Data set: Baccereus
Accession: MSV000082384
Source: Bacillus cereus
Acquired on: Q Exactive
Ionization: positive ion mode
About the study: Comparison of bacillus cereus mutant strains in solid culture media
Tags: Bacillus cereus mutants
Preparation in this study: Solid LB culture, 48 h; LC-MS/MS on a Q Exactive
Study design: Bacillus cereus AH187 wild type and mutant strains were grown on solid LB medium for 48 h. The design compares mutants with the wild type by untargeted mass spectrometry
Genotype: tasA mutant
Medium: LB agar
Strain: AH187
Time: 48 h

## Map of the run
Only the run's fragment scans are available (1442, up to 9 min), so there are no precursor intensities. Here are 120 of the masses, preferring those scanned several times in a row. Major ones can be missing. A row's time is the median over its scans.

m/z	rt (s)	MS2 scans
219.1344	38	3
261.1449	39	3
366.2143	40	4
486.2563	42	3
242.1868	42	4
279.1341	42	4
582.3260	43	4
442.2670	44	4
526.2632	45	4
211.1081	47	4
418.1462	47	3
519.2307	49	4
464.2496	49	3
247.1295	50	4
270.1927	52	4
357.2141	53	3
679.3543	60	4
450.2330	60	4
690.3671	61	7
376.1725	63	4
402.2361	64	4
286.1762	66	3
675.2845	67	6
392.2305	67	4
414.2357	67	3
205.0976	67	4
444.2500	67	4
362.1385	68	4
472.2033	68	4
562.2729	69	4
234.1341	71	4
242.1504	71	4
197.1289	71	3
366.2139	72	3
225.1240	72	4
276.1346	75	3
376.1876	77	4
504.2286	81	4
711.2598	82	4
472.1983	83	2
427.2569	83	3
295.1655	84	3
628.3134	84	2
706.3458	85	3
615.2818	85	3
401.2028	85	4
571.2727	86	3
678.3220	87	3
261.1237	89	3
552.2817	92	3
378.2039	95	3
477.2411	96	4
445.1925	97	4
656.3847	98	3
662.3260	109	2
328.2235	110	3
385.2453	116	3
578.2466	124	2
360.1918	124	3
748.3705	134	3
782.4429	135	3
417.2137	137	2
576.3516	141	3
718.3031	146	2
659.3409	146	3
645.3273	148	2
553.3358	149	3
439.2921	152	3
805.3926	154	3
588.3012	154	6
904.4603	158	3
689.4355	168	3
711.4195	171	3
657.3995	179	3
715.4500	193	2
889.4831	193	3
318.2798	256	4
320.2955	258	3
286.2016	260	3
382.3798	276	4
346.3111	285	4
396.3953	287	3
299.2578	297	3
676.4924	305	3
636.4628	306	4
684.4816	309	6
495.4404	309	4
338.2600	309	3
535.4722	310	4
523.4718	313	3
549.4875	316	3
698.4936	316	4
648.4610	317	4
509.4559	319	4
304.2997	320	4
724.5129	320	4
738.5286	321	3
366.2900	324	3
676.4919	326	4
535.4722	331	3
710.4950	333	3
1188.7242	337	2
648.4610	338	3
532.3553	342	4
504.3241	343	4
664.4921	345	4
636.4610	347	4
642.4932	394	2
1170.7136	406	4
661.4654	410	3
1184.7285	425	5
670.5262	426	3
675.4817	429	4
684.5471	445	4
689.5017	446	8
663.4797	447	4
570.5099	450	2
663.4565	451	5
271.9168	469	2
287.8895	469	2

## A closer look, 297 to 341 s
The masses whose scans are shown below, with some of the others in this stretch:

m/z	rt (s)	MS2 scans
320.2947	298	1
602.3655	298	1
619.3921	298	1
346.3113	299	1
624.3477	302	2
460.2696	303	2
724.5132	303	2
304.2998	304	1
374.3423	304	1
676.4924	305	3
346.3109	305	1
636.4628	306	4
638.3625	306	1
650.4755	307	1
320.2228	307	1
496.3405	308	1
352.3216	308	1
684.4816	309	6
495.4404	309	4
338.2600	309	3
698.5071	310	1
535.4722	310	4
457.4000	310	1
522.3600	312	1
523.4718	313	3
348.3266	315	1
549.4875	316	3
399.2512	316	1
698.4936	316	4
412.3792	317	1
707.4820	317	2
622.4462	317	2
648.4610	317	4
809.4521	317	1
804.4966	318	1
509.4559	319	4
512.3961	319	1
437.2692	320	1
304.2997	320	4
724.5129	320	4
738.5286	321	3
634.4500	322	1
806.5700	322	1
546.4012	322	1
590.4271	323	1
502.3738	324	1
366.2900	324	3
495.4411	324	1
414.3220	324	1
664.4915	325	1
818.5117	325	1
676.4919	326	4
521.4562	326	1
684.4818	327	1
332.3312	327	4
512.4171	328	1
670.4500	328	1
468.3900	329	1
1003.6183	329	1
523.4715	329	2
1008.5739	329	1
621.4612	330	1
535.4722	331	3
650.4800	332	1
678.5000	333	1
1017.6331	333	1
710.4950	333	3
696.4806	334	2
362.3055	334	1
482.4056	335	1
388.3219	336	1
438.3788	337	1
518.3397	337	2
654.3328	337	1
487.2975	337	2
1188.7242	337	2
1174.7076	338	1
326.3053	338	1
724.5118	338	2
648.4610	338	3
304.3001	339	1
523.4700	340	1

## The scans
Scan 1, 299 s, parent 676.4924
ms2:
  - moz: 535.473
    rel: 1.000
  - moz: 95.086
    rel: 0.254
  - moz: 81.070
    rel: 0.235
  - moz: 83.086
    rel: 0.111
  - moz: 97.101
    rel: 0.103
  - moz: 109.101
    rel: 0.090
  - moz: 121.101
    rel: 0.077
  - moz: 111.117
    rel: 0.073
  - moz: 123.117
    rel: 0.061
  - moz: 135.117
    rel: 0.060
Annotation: [M+H]+ of PE 31:1, C36H70NO8P (rule-based lipid annotation).
Peak formulas, by exact mass: 81.070 C6H9+ | 83.086 C6H11+ | 95.086 C7H11+ | 97.101 C7H13+ | 109.101 C8H13+ | 111.117 C8H15+ | 121.101 C9H13+ | 123.117 C9H15+ | 135.117 C10H15+ | 535.473 C34H63O4+ (C2H8NO4P lost)

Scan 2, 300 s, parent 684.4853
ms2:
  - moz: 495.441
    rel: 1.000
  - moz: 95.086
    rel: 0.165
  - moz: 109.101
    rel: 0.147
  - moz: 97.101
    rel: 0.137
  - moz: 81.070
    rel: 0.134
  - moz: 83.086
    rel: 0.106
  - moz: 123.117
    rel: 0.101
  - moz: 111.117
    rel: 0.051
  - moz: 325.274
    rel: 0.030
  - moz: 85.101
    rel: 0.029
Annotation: Lipid: PG 28:0 (C34H67O10P, [M+NH4]+).
Peak formulas, by exact mass: 81.070 C6H9+ | 83.086 C6H11+ | 95.086 C7H11+ | 97.101 C7H13+ | 109.101 C8H13+ | 111.117 C8H15+ | 123.117 C9H15+ | 495.441 C31H59O4+

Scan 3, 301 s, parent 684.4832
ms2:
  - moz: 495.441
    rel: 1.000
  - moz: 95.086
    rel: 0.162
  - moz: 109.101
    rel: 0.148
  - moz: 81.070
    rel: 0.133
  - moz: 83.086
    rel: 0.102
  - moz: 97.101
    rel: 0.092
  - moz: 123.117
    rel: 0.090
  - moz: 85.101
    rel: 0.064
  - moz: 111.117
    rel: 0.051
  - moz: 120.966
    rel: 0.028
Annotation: PG 28:0, C34H67O10P, [M+NH4]+; phosphatidylglycerol (or its isomer BMP) by its class-specific fragments. Sum composition; the individual chains are not resolved.
Peak formulas, by exact mass: 81.070 C6H9+ | 83.086 C6H11+ | 85.101 C6H13+ | 95.086 C7H11+ | 97.101 C7H13+ | 109.101 C8H13+ | 111.117 C8H15+ | 123.117 C9H15+ | 495.441 C31H59O4+

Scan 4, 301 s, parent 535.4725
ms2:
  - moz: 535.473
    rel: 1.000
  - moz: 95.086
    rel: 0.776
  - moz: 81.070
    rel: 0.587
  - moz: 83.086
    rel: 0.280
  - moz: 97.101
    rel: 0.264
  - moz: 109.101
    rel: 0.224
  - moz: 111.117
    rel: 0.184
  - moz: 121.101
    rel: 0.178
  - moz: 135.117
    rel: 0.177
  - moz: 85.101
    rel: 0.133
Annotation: Ion formula C34H63O4+; adduct and structure open. Estimated probability 0.99.
Peak formulas, by exact mass: 81.070 C6H9+ | 83.086 C6H11+ | 85.101 C6H13+ | 95.086 C7H11+ | 97.101 C7H13+ | 109.101 C8H13+ | 111.117 C8H15+ | 121.101 C9H13+ | 135.117 C10H15+ | 535.473 C34H63O4+ precursor

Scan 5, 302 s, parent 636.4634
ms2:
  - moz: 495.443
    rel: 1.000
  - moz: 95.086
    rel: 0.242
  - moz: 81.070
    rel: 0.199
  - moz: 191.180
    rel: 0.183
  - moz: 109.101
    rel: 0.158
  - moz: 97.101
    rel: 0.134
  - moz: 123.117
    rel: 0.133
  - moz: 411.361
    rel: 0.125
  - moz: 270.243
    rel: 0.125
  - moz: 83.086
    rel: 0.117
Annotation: phosphatidylethanolamine; PE 28:0; C33H66NO8P; [M+H]+. Only the total of carbons and double bonds is known.
Peak formulas, by exact mass: 81.070 C6H9+ | 83.086 C6H11+ | 95.086 C7H11+ | 97.101 C7H13+ | 109.101 C8H13+ | 123.117 C9H15+ | 191.180 C14H23+ | 270.243 C16H32NO2+ | 495.443 C31H59O4+ (C2H8NO4P lost)

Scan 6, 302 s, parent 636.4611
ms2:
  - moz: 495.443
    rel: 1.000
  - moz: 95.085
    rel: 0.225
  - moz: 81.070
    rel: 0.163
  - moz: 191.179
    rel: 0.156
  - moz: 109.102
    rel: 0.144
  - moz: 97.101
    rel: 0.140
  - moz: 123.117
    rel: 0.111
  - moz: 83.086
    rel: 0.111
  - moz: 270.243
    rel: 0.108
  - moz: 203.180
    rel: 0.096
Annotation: PE 28:0, C33H66NO8P, [M+H]+; phosphatidylethanolamine by its class-specific fragments. Only the total of carbons and double bonds is known.
Peak formulas, by exact mass: 81.070 C6H9+ | 83.086 C6H11+ | 95.085 C7H11+ | 97.101 C7H13+ | 109.102 C8H13+ | 123.117 C9H15+ | 191.179 C14H23+ | 203.180 C15H23+ | 270.243 C16H32NO2+ | 495.443 C31H59O4+ (C2H8NO4P lost)

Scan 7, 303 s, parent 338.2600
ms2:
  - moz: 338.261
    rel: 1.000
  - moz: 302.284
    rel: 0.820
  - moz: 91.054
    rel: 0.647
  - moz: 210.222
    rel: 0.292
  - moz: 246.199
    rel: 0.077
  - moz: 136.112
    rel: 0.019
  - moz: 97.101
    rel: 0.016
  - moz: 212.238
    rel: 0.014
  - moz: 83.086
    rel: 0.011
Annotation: Ion formula C21H37ClN+; adduct and structure open. Estimated probability 1.00. Class: Benzene and substituted derivatives.
Peak formulas, by exact mass: 91.054 C7H7+ | 210.222 C14H28N+ (C7H9Cl lost) | 246.199 C14H29ClN+ (C7H8 lost) | 302.284 C21H36N+ (HCl lost) | 338.261 C21H37ClN+ precursor

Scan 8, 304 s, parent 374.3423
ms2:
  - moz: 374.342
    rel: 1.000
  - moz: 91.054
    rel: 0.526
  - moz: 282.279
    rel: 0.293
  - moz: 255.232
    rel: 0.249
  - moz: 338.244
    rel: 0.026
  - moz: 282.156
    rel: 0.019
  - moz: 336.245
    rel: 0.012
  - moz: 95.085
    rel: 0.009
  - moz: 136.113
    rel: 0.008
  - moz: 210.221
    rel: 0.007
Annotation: Likely formula C25H44NO ([M]+, ion C25H44NO+). Estimated probability 0.81.
Candidates for C25H44NO [M]+, with the chance of each: benzyl-hexadecanoyl-dimethylazanium, CCCCCCCCCCCCCCCC(=O)[N+](C)(C)Cc1ccccc1 (49%) | CC(=O)CCCCCCCCCCCCCC[N+](C)(C)Cc1ccccc1 (in silico) (4%) | none of these (47%)
Peak formulas, by exact mass: 91.054 C7H7+ | 282.279 C18H36NO+ (C7H8 lost) | 374.342 C25H44NO+ precursor

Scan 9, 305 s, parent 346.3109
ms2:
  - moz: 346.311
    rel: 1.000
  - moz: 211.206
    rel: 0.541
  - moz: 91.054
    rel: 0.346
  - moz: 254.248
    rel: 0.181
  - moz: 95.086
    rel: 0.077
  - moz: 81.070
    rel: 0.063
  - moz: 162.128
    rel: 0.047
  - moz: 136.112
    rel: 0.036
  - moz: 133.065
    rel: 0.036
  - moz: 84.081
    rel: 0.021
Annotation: Likely formula C23H40NO ([M]+, ion C23H40NO+). Estimated probability 0.82.
Candidates for C23H40NO [M]+, with the chance of each: CC(=O)CCCCCCCCCCCC[N+](C)(C)Cc1ccccc1 (6%) | CCCCCCCCCCCC(=O)CC[N+](C)(C)Cc1ccccc1 (in silico) (4%) | CCCCCCCCC(=O)CCCCC[N+](C)(C)Cc1ccccc1 (in silico) (3%) | none of these (87%)
Peak formulas, by exact mass: 81.070 C6H9+ | 91.054 C7H7+ | 95.086 C7H11+ | 133.065 C9H9O+ | 136.112 C9H14N+ | 162.128 C11H16N+ (C12H24O lost) | 211.206 C14H27O+ (C9H13N lost) | 254.248 C16H32NO+ (C7H8 lost) | 346.311 C23H40NO+ precursor

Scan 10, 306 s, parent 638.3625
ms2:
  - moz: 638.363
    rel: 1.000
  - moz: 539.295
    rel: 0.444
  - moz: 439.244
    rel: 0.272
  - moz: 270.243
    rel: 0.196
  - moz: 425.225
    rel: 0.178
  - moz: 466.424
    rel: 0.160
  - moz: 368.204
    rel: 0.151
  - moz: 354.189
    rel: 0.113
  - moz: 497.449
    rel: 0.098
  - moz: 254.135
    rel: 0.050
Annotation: Tentative composition C30H53N3NaO10+. Another ion of the same compound would help confirm this. Estimated probability 0.71.
Peak formulas, by exact mass: 270.243 C16H32NO2+ | 354.189 C16H29NNaO6+ | 425.225 C19H34N2NaO7+ | 638.363 C30H53N3NaO10+ precursor

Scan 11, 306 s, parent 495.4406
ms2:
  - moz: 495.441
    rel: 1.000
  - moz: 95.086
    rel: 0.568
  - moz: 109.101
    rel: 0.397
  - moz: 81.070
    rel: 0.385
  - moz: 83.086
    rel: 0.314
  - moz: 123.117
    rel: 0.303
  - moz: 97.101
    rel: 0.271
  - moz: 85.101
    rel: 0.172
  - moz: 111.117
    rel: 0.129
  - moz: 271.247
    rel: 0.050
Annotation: Tentative composition C31H59O4+. Estimated probability 0.80.
Peak formulas, by exact mass: 81.070 C6H9+ | 83.086 C6H11+ | 85.101 C6H13+ | 95.086 C7H11+ | 97.101 C7H13+ | 109.101 C8H13+ | 111.117 C8H15+ | 123.117 C9H15+ | 495.441 C31H59O4+ precursor

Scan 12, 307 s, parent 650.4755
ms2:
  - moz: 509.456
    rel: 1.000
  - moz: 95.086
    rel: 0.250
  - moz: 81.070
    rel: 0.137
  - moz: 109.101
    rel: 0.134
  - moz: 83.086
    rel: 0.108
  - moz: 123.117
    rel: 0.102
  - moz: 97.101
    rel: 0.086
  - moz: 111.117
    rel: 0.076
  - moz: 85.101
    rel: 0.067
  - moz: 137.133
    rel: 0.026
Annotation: [M+H]+ of PE 29:0, C34H68NO8P (rule-based lipid annotation). Sum composition; the individual chains are not resolved.
Peak formulas, by exact mass: 81.070 C6H9+ | 83.086 C6H11+ | 85.101 C6H13+ | 95.086 C7H11+ | 97.101 C7H13+ | 109.101 C8H13+ | 111.117 C8H15+ | 123.117 C9H15+ | 509.456 C32H61O4+ (C2H8NO4P lost)

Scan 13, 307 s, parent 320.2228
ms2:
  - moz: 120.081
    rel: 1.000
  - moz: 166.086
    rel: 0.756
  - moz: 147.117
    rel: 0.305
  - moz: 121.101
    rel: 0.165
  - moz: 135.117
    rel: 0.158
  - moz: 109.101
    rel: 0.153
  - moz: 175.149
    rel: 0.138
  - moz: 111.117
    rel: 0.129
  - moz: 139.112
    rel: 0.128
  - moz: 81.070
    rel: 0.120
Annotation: Formula C19H29NO3, ion [M+H]+. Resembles Phe-C10:0 (O=C(CCCCCCCCC)NC(Cc1ccccc1)C(=O)O) but not peak for peak; possibly an isomer.
Peak formulas, by exact mass: 81.070 C6H9+ | 109.101 C8H13+ | 111.117 C8H15+ | 120.081 C8H10N+ | 121.101 C9H13+ (C10H17NO3 lost) | 135.117 C10H15+ (C9H15NO3 lost) | 139.112 C9H15O+ (C10H15NO2 lost) | 147.117 C11H15+ (C8H15NO3 lost) | 166.086 C9H12NO2+ (C10H18O lost) | 175.149 C13H19+ (C6H11NO3 lost)

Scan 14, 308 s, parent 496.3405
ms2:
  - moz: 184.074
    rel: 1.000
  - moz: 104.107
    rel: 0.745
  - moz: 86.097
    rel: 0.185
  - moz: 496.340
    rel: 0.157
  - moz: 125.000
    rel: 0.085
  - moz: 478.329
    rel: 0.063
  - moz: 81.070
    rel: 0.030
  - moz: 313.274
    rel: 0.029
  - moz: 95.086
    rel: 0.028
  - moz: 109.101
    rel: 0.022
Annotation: Lipid: LPC 16:0 (C24H50NO7P, [M+H]+).
Peak formulas, by exact mass: 86.097 C5H12N+ | 104.107 C5H14NO+ | 125.000 C2H6O4P+ | 184.074 C5H15NO4P+ | 478.329 C24H49NO6P+ (H2O lost) | 496.340 C24H51NO7P+ precursor

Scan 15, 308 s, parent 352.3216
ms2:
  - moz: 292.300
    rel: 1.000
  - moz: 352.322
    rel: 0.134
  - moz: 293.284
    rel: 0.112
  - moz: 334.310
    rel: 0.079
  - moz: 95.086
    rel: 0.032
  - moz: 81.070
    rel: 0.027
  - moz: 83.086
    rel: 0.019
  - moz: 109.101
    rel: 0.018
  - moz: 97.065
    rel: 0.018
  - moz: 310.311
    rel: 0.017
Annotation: Ion formula C22H42NO2+; adduct and structure open. Estimated probability 1.00.
Peak formulas, by exact mass: 292.300 C20H38N+ (C2H4O2 lost) | 293.284 C20H37O+ (C2H5NO lost) | 334.310 C22H40NO+ (H2O lost) | 352.322 C22H42NO2+ precursor

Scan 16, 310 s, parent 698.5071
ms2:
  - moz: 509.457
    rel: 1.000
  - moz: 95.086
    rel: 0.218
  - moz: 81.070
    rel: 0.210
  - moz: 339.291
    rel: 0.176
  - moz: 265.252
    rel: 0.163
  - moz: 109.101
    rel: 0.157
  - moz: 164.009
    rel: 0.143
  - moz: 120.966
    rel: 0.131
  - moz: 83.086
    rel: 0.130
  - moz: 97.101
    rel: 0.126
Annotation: Low-mass fragments fit 109.101 C8H13+, 97.101 C7H13+, 95.086 C7H11+, 83.086 C6H11+, 81.070 C6H9+.

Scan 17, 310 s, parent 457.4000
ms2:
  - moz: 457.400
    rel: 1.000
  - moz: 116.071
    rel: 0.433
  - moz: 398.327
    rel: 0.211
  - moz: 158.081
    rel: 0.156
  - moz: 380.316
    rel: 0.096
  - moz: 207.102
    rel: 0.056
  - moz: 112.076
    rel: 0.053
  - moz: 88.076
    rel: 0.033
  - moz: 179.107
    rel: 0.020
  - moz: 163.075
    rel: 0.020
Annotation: Ion formula C26H53N2O4+; adduct and structure open. Estimated probability 0.99.
Peak formulas, by exact mass: 88.076 C4H10NO+ | 112.076 C6H10NO+ | 116.071 C5H10NO2+ | 158.081 C7H12NO3+ | 163.075 C10H11O2+ | 179.107 C11H15O2+ | 207.102 C12H15O3+ | 380.316 C23H42NO3+ | 398.327 C23H44NO4+ (C3H9N lost) | 457.400 C26H53N2O4+ precursor

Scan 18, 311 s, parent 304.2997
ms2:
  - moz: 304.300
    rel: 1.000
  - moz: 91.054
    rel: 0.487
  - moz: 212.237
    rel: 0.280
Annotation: Benzododecinium, CCCCCCCCCCCC[N+](C)(C)Cc1ccccc1 or a close isomer (C21H38N, [M]+). Estimated probability 0.97. Class: Benzene and substituted derivatives.
Peak formulas, by exact mass: 91.054 C7H7+ | 212.237 C14H30N+ (C7H8 lost) | 304.300 C21H38N+ precursor

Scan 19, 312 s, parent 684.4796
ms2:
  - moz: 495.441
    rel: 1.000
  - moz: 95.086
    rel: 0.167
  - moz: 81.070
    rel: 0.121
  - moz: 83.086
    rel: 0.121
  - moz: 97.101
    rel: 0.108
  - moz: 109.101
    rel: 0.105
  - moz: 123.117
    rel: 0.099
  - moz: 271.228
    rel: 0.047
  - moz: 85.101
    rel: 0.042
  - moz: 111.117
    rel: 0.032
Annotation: Lipid: PG 28:0 (C34H67O10P, [M+NH4]+).
Peak formulas, by exact mass: 81.070 C6H9+ | 83.086 C6H11+ | 85.101 C6H13+ | 95.086 C7H11+ | 97.101 C7H13+ | 109.101 C8H13+ | 123.117 C9H15+ | 271.228 C16H31O3+ | 495.441 C31H59O4+

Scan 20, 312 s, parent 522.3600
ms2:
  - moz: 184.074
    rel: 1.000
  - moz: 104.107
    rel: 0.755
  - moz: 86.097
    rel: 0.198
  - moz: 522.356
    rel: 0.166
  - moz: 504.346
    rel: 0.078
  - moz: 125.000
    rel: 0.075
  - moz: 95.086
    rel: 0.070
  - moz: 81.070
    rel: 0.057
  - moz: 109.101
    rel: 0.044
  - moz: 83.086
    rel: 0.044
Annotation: Ranked ion formulas (unconfirmed): C33H48NO4+ 0.69. If C33H48NO4+: assigned product ions: 504.346 C33H46NO3+, 109.101 C8H13+, 104.107 C5H14NO+, 95.086 C7H11+, 86.097 C5H12N+, 83.086 C6H11+, 81.070 C6H9+.

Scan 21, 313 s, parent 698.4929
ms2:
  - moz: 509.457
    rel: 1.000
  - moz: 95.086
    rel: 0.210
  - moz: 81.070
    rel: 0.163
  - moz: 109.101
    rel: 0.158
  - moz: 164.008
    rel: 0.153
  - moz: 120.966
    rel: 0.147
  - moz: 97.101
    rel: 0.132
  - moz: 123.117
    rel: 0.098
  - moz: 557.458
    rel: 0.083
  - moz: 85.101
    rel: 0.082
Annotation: Low-mass fragments fit 123.117 C9H15+, 109.101 C8H13+, 97.101 C7H13+, 95.086 C7H11+, 85.101 C6H13+, 81.070 C6H9+.

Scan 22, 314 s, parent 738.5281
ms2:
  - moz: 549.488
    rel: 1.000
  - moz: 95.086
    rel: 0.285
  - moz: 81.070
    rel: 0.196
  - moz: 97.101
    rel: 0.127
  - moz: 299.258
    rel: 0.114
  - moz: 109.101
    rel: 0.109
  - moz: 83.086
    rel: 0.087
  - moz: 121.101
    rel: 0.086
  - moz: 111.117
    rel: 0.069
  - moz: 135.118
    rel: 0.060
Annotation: PG 32:1, C38H73O10P, [M+NH4]+; phosphatidylglycerol (or its isomer BMP) by its class-specific fragments.
Peak formulas, by exact mass: 81.070 C6H9+ | 83.086 C6H11+ | 95.086 C7H11+ | 97.101 C7H13+ | 109.101 C8H13+ | 111.117 C8H15+ | 121.101 C9H13+ | 135.118 C10H15+ | 299.258 C18H35O3+ | 549.488 C35H65O4+

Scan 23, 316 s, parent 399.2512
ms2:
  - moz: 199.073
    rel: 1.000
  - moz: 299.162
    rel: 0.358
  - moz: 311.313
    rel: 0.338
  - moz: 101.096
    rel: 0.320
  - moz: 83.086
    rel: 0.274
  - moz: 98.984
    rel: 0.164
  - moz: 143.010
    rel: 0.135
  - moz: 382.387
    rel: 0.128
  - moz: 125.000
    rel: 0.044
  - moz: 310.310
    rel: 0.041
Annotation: Likely Tri(butoxyethyl)phosphate, CCCCOCCOP(=O)(OCCOCCCC)OCCOCCCC (C18H39O7P, [M+H]+). Estimated probability 0.87. Class: Organic phosphoric acids and derivatives.
Candidates for C18H39O7P [M+H]+, with the chance of each: Tri(butoxyethyl)phosphate, CCCCOCCOP(=O)(OCCOCCCC)OCCOCCCC (87%) | none of these (13%)
Peak formulas, by exact mass: 83.086 C6H11+ | 98.984 H4O4P+ | 101.096 C6H13O+ (*CCOCCCC) | 125.000 C2H6O4P+ | 143.010 C2H8O5P+ | 199.073 C6H16O5P+ | 299.162 C12H28O6P+ (*OP(=O)(OCCOCCCC)OCCOCCCC)

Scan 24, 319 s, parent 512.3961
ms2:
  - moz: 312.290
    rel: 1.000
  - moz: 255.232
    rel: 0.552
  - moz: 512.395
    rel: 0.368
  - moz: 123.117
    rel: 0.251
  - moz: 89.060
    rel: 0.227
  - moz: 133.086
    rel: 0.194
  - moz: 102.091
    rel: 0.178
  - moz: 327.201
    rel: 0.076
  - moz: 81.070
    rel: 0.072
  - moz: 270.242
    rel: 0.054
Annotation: Likely formula C29H53NO6 ([M+H]+, ion C29H54NO6+). A better scan would help confirm this. Estimated probability 0.71.
Candidates for C29H53NO6 [M+H]+, with the chance of each: CCCCCCCCCCCCCC(=O)OCCN1C(C)(C)CC(OC(=O)CCC(=O)O)CC1(C)C (in silico) (13%) | none of these (87%)
Peak formulas, by exact mass: 81.070 C6H9+ | 102.091 C5H12NO+ | 123.117 C9H15+ | 255.232 C16H31O2+ | 270.242 C16H32NO2+ | 312.290 C19H38NO2+ | 512.395 C29H54NO6+ precursor

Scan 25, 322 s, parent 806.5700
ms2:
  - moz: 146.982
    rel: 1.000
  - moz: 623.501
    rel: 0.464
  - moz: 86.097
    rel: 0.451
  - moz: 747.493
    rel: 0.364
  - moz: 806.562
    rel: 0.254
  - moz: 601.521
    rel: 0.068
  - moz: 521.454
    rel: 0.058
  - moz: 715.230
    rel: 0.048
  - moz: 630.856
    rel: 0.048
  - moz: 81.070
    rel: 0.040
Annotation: Tentative composition C44H82NNaO8P+. Estimated probability 0.63. Class: Glycerophospholipids.
Peak formulas, by exact mass: 86.097 C5H12N+ | 146.982 C2H5NaO4P+ | 521.454 C31H62NaO4+ | 601.521 C39H69O4+ | 747.493 C41H73NaO8P+ (C3H9N lost) | 806.562 C44H82NNaO8P+ precursor

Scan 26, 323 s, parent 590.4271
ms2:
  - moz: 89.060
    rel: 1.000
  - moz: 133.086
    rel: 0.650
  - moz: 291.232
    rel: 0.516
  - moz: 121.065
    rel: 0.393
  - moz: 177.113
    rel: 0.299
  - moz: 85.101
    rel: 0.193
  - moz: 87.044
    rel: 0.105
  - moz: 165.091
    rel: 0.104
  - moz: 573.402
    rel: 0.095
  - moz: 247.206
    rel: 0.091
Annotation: Tentatively CCCCCCCCCc1ccc(OCCOCCOCCOCCOCCOCCOCCOCCO)cc1 or a related isomer (C31H56O9, [M+NH4]+). Estimated probability 0.52.
Candidates for C31H56O9 [M+NH4]+, with the chance of each: CCCCCCCCCc1ccc(OCCOCCOCCOCCOCCOCCOCCOCCO)cc1 (30%) | CCCCCCC(C)(C)c1ccc(OCCOCCOCCOCCOCCOCCOCCOCCO)cc1 (20%) | none of these (50%)
Peak formulas, by exact mass: 85.101 C6H13+ | 87.044 C4H7O2+ | 121.065 C8H9O+ | 165.091 C10H13O2+ | 247.206 C17H27O+ | 291.232 C19H31O2+ | 573.402 C31H57O9+ (NH3 lost)

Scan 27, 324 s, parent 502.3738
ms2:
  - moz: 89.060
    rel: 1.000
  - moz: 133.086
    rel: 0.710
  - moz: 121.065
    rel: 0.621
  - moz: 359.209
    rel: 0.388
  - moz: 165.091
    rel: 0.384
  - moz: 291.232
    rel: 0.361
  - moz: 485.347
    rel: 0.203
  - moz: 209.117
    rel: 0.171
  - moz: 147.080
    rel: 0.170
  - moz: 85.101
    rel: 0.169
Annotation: Likely formula C27H48O7 ([M+NH4]+, ion C27H52NO7+). Estimated probability 1.00.
Candidates for C27H48O7 [M+NH4]+, with the chance of each: CCCCCCC(C)(C)c1ccc(OCCOCCOCCOCCOCCOCCO)cc1 (21%) | CCCCCCCCCc1ccc(OCCOCCOCCOCCOCCOCCO)cc1 (14%) | none of these (65%)
Peak formulas, by exact mass: 85.101 C6H13+ | 121.065 C8H9O+ | 147.080 C10H11O+ | 165.091 C10H13O2+ | 209.117 C12H17O3+ | 485.347 C27H49O7+ (NH3 lost)

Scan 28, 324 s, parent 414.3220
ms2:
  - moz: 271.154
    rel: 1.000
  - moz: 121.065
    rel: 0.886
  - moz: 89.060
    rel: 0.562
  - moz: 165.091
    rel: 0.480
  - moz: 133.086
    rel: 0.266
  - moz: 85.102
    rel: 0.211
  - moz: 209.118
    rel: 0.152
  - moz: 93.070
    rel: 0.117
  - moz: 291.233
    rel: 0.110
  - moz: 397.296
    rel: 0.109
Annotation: Likely formula C23H40O5 ([M+NH4]+, ion C23H44NO5+). Estimated probability 1.00.
Peak formulas, by exact mass: 85.102 C6H13+ | 93.070 C7H9+ | 121.065 C8H9O+ | 165.091 C10H13O2+ | 209.118 C12H17O3+ | 271.154 C14H23O5+ (C9H21N lost) | 397.296 C23H41O5+ (NH3 lost)

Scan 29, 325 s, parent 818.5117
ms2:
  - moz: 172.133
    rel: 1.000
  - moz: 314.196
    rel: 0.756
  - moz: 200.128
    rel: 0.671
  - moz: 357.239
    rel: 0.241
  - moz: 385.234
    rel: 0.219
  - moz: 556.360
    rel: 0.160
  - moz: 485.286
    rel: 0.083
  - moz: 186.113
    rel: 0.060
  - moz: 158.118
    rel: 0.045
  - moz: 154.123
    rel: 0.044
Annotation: Tentative composition C39H72N5O13+. Estimated probability 0.58.
Peak formulas, by exact mass: 154.123 C9H16NO+ | 158.118 C8H16NO2+ | 172.133 C9H18NO2+ | 186.113 C9H16NO3+ | 200.128 C10H18NO3+ | 314.196 C16H28NO5+ | 357.239 C18H33N2O5+ | 385.234 C19H33N2O6+ | 485.286 C24H41N2O8+ | 556.360 C28H50N3O8+

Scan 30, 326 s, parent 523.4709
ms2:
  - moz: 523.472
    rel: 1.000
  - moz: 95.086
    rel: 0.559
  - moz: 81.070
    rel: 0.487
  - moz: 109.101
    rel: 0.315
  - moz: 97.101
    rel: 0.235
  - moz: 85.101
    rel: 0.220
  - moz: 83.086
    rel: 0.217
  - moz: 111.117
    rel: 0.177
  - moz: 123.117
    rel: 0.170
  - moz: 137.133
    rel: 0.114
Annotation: Tentative composition C33H63O4+. Estimated probability 0.66.
Peak formulas, by exact mass: 81.070 C6H9+ | 83.086 C6H11+ | 85.101 C6H13+ | 95.086 C7H11+ | 97.101 C7H13+ | 109.101 C8H13+ | 111.117 C8H15+ | 123.117 C9H15+ | 137.133 C10H17+ | 523.472 C33H63O4+ precursor

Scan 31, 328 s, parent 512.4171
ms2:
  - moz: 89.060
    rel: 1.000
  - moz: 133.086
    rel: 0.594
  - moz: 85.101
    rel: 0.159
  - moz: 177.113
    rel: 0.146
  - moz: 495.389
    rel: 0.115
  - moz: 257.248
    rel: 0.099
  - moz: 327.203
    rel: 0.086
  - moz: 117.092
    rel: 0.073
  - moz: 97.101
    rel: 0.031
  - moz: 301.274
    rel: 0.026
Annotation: Tentatively Dodecylheptaglycol, CCCCCCCCCCCCOCCOCCOCCOCCOCCOCCOCCO or a related isomer (C26H54O8, [M+NH4]+). Estimated probability 0.70.
Peak formulas, by exact mass: 85.101 C6H13+ | 89.060 C4H9O2+ | 117.092 C6H13O2+ | 133.086 C6H13O3+ | 177.113 C8H17O4+ | 257.248 C16H33O2+ | 327.203 C14H31O8+ (C12H27N lost) | 495.389 C26H55O8+ (NH3 lost)

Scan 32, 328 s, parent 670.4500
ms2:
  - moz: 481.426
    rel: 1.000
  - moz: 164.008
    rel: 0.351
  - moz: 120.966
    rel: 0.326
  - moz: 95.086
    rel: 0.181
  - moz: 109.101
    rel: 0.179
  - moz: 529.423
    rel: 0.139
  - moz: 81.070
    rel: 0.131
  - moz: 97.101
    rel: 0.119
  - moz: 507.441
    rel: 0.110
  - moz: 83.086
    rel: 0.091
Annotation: Low-mass fragments fit 109.101 C8H13+, 97.101 C7H13+, 95.086 C7H11+, 83.086 C6H11+, 81.070 C6H9+.

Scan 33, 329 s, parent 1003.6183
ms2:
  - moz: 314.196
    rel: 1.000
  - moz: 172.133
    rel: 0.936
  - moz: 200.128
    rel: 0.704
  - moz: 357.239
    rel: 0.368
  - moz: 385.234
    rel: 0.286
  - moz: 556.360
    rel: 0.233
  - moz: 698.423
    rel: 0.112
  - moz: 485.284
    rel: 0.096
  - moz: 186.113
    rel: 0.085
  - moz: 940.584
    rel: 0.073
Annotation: Likely formula C48H83N5O16 ([M+NH4]+, ion C48H87N6O16+). Estimated probability 0.81.
Candidates for C48H83N5O16 [M+NH4]+, with the chance of each: CC(C)CC(OC(=O)C(NC(=O)C(O)C(C)C)C(C)C)C(=O)NC(C)C(=O)OC(C(=O)NC(C(=O)OC(CC(C)C)C(=O)NC(C)C(=O)OC(C(=O)NC(C(=O)O)C(C)C)C(C)C)C(C)C)C(C)C (in silico) (15%) | none of these (85%)
Peak formulas, by exact mass: 172.133 C9H18NO2+ | 186.113 C9H16NO3+ | 200.128 C10H18NO3+ | 314.196 C16H28NO5+ | 556.360 C28H50N3O8+ | 698.423 C35H60N3O11+ | 940.584 C47H82N5O14+ (CH5NO2 lost)

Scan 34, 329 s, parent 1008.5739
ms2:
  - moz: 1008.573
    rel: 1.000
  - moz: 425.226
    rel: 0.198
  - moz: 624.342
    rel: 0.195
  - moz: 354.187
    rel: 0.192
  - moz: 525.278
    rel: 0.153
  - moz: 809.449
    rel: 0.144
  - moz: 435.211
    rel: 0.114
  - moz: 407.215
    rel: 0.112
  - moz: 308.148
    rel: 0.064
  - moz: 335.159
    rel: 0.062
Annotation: Appears at about the same time as scan 33, and together they fit one molecule, C48H83N5O16, as [M+NH4]+ there and [M+Na]+ here. That would make the ion C48H83N5NaO16+.
Peak formulas, by exact mass: 335.159 C15H24N2NaO5+ | 354.187 C13H28N3O8+ | 1008.573 C48H83N5NaO16+ precursor

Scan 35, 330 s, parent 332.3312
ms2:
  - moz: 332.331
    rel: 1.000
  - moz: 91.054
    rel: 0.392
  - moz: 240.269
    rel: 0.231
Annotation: Benzyl-dimethyl-tetradecylammonium, CCCCCCCCCCCCCC[N+](C)(C)Cc1ccccc1 or a close isomer (C23H42N, [M]+). Estimated probability 0.97.
Peak formulas, by exact mass: 91.054 C7H7+ | 240.269 C16H34N+ (C7H8 lost) | 332.331 C23H42N+ precursor

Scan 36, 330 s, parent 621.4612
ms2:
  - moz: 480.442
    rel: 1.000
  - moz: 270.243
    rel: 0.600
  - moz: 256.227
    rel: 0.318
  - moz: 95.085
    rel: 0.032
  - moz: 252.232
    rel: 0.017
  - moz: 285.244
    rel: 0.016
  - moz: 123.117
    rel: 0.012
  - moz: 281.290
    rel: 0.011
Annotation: Precursor loses C2H8NO4P to 480.442. Ranked ion formulas (unconfirmed): C32H66N2O7P+ 0.16.

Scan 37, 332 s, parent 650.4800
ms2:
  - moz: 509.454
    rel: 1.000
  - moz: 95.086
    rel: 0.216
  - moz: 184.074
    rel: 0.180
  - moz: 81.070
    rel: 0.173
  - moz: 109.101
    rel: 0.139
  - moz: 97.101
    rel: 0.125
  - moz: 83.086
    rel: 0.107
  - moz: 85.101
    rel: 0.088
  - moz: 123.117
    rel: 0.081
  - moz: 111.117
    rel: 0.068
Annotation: Ion formula C34H69NO8P+; adduct and structure open.

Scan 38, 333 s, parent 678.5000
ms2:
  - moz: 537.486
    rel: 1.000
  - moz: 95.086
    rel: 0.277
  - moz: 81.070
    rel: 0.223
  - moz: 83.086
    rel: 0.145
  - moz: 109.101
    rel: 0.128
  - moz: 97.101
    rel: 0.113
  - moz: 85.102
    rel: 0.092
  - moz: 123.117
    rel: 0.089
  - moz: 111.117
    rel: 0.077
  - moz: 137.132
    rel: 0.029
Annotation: Low-mass fragments fit 123.117 C9H15+, 111.117 C8H15+, 109.101 C8H13+, 97.101 C7H13+, 95.086 C7H11+, 85.102 C6H13+, 83.086 C6H11+, 81.070 C6H9+.

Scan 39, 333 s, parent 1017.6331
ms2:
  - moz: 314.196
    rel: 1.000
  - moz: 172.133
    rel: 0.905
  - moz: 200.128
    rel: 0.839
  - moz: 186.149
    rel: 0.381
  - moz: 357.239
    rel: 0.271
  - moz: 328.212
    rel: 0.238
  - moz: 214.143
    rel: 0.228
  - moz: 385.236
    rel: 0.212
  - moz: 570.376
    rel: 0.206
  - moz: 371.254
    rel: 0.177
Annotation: Low-mass fragments fit 172.133 C9H18NO2+.

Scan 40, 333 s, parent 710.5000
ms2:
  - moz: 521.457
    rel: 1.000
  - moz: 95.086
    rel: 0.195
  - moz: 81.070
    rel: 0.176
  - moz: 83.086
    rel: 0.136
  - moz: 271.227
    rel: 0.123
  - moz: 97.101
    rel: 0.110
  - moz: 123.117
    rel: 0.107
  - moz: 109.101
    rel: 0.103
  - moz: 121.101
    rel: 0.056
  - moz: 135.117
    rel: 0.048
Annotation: PG 30:1, C36H69O10P, [M+NH4]+; phosphatidylglycerol (or its isomer BMP) by its class-specific fragments.
Peak formulas, by exact mass: 81.070 C6H9+ | 83.086 C6H11+ | 95.086 C7H11+ | 97.101 C7H13+ | 109.101 C8H13+ | 121.101 C9H13+ | 123.117 C9H15+ | 135.117 C10H15+ | 271.227 C16H31O3+ | 521.457 C33H61O4+

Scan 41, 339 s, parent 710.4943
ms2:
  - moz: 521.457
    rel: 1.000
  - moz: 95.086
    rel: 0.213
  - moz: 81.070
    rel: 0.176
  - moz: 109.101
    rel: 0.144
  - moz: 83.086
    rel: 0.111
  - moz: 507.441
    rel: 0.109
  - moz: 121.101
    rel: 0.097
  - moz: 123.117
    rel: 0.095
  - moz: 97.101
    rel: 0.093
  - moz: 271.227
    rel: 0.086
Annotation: PG 30:1, C36H69O10P, [M+NH4]+; phosphatidylglycerol (or its isomer BMP) by its class-specific fragments.
Peak formulas, by exact mass: 81.070 C6H9+ | 83.086 C6H11+ | 95.086 C7H11+ | 97.101 C7H13+ | 109.101 C8H13+ | 121.101 C9H13+ | 123.117 C9H15+ | 271.227 C16H31O3+ | 507.441 C32H59O4+ | 521.457 C33H61O4+

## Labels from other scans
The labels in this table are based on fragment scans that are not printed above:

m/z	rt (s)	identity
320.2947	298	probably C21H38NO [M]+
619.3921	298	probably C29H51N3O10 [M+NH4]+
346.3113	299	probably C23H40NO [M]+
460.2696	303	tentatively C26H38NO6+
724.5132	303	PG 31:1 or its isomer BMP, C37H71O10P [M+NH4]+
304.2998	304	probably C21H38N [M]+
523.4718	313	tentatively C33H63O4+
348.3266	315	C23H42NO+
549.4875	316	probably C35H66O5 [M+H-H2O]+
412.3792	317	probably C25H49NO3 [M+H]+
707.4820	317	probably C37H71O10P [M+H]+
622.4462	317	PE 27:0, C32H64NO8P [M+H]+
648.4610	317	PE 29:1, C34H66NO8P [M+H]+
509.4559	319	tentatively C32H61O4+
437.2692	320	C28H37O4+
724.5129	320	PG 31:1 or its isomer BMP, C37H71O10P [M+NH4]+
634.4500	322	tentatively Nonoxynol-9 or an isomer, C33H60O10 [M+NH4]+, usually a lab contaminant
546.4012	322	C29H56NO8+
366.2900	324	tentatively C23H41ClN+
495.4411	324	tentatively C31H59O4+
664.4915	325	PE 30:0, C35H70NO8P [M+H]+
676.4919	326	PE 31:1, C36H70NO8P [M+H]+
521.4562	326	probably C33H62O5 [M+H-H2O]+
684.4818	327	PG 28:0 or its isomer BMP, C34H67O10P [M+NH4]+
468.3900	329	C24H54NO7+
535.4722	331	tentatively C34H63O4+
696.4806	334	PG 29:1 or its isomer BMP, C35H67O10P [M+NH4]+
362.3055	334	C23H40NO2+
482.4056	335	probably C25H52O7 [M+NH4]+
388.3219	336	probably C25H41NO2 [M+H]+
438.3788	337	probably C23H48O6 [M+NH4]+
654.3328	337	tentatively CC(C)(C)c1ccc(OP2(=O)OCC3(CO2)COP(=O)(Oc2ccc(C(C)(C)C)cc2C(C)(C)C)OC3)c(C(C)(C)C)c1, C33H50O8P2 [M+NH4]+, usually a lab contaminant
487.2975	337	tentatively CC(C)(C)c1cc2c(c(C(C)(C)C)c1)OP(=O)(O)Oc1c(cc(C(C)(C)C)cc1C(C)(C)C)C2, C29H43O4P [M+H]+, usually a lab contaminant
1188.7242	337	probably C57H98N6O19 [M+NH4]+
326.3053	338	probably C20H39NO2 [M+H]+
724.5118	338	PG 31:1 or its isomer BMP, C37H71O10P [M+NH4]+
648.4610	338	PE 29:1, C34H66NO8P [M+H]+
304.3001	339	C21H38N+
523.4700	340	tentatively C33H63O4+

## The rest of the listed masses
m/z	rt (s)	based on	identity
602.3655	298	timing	probably [M+H]+ of the molecule that gives 619.3921 (C29H51N3O10)
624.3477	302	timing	probably [M+Na]+ of the molecule that gives 619.3921 (C29H51N3O10)
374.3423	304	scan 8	probably C25H44NO [M]+
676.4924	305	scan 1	PE 31:1, C36H70NO8P [M+H]+
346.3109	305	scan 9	probably C23H40NO [M]+
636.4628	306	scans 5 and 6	PE 28:0, C33H66NO8P [M+H]+
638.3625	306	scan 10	tentatively C30H53N3NaO10+
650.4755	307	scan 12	PE 29:0, C34H68NO8P [M+H]+
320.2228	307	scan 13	tentatively Phe-C10:0 or an isomer, C19H29NO3 [M+H]+
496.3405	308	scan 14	LPC 16:0, C24H50NO7P [M+H]+
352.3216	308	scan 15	C22H42NO2+
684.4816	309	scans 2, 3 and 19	PG 28:0 or its isomer BMP, C34H67O10P [M+NH4]+
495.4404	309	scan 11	tentatively C31H59O4+
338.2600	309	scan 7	C21H37ClN+
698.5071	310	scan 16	no label
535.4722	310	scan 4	C34H63O4+
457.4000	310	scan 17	C26H53N2O4+
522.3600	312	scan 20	no label
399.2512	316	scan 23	likely Tri(butoxyethyl)phosphate, C18H39O7P [M+H]+, usually a lab contaminant
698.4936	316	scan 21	no label
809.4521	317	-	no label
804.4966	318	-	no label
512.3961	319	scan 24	probably C29H53NO6 [M+H]+
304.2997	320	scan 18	Benzododecinium or an isomer, C21H38N [M]+, usually a lab contaminant
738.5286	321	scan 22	PG 32:1 or its isomer BMP, C38H73O10P [M+NH4]+
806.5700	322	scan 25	tentatively C44H82NNaO8P+
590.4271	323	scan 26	tentatively CCCCCCCCCc1ccc(OCCOCCOCCOCCOCCOCCOCCOCCO)cc1 or an isomer, C31H56O9 [M+NH4]+, usually a lab contaminant
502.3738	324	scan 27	probably C27H48O7 [M+NH4]+
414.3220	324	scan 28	probably C23H40O5 [M+NH4]+
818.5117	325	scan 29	tentatively C39H72N5O13+
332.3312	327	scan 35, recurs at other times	Benzyl-dimethyl-tetradecylammonium or an isomer, C23H42N [M]+, usually a lab contaminant (perhaps background, or a peak's tail)
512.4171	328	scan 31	tentatively Dodecylheptaglycol or an isomer, C26H54O8 [M+NH4]+, usually a lab contaminant
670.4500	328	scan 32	no label
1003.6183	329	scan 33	probably C48H83N5O16 [M+NH4]+
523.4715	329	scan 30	tentatively C33H63O4+
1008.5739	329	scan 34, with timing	probably [M+Na]+ of the molecule that gives 1003.6183 (C48H83N5O16)
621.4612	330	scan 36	no label
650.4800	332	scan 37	probably C34H69NO8P+
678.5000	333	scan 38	no label
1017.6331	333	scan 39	no label
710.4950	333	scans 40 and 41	PG 30:1 or its isomer BMP, C36H69O10P [M+NH4]+
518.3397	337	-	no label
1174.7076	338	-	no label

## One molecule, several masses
- At 298 s, 3 masses probably come from one molecule, C29H51N3O10: 619.3921 [M+NH4]+, 602.3655 [M+H]+ and 624.3477 [M+Na]+.
- At 329 s, 2 masses probably come from one molecule, C48H83N5O16: 1003.6183 [M+NH4]+ and 1008.5739 [M+Na]+.